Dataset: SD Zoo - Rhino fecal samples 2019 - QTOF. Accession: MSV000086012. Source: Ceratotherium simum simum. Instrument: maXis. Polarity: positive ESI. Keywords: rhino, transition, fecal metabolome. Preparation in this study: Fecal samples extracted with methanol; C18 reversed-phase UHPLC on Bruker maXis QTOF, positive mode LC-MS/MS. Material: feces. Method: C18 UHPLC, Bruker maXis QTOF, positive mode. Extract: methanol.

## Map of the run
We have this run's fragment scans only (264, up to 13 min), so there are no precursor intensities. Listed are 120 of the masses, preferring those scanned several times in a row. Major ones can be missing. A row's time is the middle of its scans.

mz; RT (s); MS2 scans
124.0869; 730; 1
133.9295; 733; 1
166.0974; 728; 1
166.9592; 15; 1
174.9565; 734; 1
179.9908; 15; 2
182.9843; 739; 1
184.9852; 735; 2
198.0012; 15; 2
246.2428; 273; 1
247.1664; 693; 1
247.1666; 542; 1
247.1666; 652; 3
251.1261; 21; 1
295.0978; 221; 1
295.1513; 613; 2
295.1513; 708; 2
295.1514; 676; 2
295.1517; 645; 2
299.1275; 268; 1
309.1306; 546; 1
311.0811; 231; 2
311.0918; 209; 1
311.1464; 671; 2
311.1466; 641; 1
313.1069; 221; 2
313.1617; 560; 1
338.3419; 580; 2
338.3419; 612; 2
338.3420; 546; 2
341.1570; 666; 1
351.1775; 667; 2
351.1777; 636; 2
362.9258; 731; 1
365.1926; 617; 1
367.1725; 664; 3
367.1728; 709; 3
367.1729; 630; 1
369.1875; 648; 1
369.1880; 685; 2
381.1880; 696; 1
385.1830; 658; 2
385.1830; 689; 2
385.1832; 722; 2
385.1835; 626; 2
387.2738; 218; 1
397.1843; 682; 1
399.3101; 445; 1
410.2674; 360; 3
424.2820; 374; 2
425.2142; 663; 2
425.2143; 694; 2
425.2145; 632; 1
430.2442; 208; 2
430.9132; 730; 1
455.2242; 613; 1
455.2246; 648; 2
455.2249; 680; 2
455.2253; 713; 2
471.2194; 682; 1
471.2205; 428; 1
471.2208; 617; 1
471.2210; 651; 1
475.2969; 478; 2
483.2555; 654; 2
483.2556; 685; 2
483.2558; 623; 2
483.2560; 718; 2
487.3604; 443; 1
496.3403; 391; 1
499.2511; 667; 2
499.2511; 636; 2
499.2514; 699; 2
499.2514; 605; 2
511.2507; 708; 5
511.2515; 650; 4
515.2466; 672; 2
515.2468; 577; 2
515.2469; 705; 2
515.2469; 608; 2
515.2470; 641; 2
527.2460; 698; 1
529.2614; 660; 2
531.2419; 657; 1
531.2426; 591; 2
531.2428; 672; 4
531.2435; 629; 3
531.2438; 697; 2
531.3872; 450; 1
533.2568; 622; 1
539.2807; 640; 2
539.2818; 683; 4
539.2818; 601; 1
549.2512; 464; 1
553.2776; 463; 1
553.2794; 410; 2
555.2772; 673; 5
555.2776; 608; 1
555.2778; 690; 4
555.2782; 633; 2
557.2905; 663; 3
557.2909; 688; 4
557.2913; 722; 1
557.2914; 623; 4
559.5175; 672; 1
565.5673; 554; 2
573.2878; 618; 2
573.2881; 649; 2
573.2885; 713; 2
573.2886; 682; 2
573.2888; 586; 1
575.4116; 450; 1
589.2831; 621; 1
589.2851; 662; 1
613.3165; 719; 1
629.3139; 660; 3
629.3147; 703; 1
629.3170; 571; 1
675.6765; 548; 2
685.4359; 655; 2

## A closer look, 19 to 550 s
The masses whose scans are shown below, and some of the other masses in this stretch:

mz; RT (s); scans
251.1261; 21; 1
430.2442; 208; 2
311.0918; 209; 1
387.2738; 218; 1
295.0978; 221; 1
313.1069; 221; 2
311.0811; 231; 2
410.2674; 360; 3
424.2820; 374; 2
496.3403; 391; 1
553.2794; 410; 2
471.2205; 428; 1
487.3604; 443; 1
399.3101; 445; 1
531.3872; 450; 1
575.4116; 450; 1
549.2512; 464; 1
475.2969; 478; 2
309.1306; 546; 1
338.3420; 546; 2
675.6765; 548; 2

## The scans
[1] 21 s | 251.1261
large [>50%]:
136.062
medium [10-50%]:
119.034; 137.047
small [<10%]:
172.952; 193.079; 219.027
Ion C10H15N6O2+, likely [M+H]+ of C10H14N6O2; structure open. Estimated probability 0.92.
Possible structures for C10H14N6O2 [M+H]+ (probability):
- Nc1ncnc2c1ncn2C1CC(N)C(CO)O1 0.20
- 2-(aminomethyl)-5-(6-aminopurin-9-yl)oxolan-3-ol, NCC1OC(n2cnc3c(N)ncnc32)CC1O 0.07
- 4-amino-2-(6-aminopurin-9-yl)-5-methyloxolan-3-ol, CC1OC(n2cnc3c(N)ncnc32)C(O)C1N 0.07
- 5-(aminomethyl)-2-(6-aminopurin-9-yl)oxolan-3-ol, NCC1CC(O)C(n2cnc3c(N)ncnc32)O1 0.05
- 4-amino-5-(6-aminopurin-9-yl)-2-methyloxolan-3-ol, CC1OC(n2cnc3c(N)ncnc32)C(N)C1O 0.04
- other 0.57
Peaks:
- 136.062 C5H6N5+

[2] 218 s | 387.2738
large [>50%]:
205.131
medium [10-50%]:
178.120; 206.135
Ion formula C20H36N4NaO2+; adduct and structure open. Estimated probability 0.98.
Peaks:
- 178.120 C9H17NNaO+
- 205.131 C10H18N2NaO+

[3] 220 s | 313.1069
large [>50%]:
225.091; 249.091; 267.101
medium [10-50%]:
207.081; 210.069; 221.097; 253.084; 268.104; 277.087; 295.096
Ion C18H17O5+, likely [M+H]+ of C18H16O5; structure open. Estimated probability 0.90.
Peaks:
- 207.081 C15H11O+
- 221.097 C16H13O+ (C2H4O4 lost)
- 225.091 C15H13O2+ (C3H4O3 lost)
- 249.091 C17H13O2+ (CH2O2 + H2O lost)
- 253.084 C16H13O3+ (C2H4O2 lost)
- 267.101 C17H15O3+ (CH2O2 lost)
- 277.087 C18H13O3+ (2 H2O lost)
- 295.096 C18H15O4+ (H2O lost)

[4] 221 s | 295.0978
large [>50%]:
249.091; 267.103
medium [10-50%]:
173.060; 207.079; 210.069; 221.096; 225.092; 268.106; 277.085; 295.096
Appears at about the same time as scan 3, and the two masses fit one molecule, C18H16O5, as [M+H]+ there and [M+H-H2O]+ here. That would make the ion C18H15O4+.
Peaks:
- 173.060 C11H9O2+
- 207.079 C15H11O+ (C3H4O3 lost)
- 221.096 C16H13O+ (C2H2O3 lost)
- 225.092 C15H13O2+ (C3H2O2 lost)
- 249.091 C17H13O2+ (CH2O2 lost)
- 267.103 C17H15O3+ (CO lost)
- 277.085 C18H13O3+ (H2O lost)
- 295.096 C18H15O4+ precursor

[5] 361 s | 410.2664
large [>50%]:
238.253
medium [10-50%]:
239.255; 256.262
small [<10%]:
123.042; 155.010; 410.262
Lipid LPE O-14:1 (C19H40NO6P, [M+H]+); chains and positions are not fixed. Estimated probability 0.91.
Peaks:
- 155.010 C3H8O5P+
- 238.253 C16H32N+
- 256.262 C16H34NO+

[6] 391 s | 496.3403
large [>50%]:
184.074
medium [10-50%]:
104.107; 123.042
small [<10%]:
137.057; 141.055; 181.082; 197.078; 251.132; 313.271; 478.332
Lipid: LPC 16:0 (C24H50NO7P, [M+H]+).
Peaks:
- 104.107 C5H14NO+
- 141.055 C7H9O3+
- 184.074 C5H15NO4P+
- 478.332 C24H49NO6P+ (H2O lost)

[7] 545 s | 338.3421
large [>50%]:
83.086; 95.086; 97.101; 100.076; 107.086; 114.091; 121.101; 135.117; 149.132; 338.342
Ion formula C22H44NO+; adduct and structure open. Estimated probability 1.00.
Peaks:
- 83.086 C6H11+
- 95.086 C7H11+
- 97.101 C7H13+
- 100.076 C5H10NO+
- 107.086 C8H11+
- 114.091 C6H12NO+
- 121.101 C9H13+
- 135.117 C10H15+
- 149.132 C11H17+
- 338.342 C22H44NO+ precursor

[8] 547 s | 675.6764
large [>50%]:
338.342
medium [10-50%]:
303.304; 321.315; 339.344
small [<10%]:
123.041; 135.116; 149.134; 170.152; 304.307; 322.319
Ion formula C44H87N2O2+; adduct and structure open. Estimated probability 0.99. Class: Fatty Acyls.
Peaks:
- 135.116 C10H15+
- 149.134 C11H17+
- 303.304 C22H39+
- 321.315 C22H41O+
- 338.342 C22H44NO+

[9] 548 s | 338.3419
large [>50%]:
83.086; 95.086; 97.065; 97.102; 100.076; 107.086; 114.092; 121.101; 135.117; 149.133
Ion formula C22H44NO+; adduct and structure open. Estimated probability 1.00.
Peaks:
- 83.086 C6H11+
- 95.086 C7H11+
- 97.065 C6H9O+
- 97.102 C7H13+
- 100.076 C5H10NO+
- 107.086 C8H11+
- 114.092 C6H12NO+
- 121.101 C9H13+
- 135.117 C10H15+
- 149.133 C11H17+

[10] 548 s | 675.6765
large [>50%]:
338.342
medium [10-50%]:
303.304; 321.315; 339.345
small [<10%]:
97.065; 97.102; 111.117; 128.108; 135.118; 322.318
Ion formula C44H87N2O2+; adduct and structure open. Estimated probability 0.99.
Peaks:
- 97.065 C6H9O+
- 97.102 C7H13+
- 111.117 C8H15+
- 128.108 C7H14NO+
- 135.118 C10H15+
- 303.304 C22H39+
- 321.315 C22H41O+
- 338.342 C22H44NO+

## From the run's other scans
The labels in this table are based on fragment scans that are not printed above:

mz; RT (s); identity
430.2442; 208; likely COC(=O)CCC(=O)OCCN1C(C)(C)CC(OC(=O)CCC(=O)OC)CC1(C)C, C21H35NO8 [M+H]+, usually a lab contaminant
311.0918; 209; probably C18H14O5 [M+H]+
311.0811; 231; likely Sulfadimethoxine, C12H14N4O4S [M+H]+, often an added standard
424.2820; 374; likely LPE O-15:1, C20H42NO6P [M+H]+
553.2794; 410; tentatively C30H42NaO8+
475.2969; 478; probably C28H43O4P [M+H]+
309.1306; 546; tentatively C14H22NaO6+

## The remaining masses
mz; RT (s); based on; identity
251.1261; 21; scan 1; probably C10H14N6O2 [M+H]+
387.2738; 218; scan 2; C20H36N4NaO2+
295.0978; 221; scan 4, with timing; probably [M+H-H2O]+ of the molecule that gives 313.1069 (C18H16O5)
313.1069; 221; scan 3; probably C18H16O5 [M+H]+
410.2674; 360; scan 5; LPE O-14:1, C19H40NO6P [M+H]+
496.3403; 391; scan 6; LPC 16:0, C24H50NO7P [M+H]+
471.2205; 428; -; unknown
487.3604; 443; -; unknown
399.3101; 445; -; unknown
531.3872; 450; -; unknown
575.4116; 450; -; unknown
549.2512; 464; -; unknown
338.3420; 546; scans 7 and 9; C22H44NO+
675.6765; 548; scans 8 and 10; C44H87N2O2+

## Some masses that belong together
- At 221 s, 2 masses probably come from one molecule, C18H16O5: 313.1069 [M+H]+ and 295.0978 [M+H-H2O]+.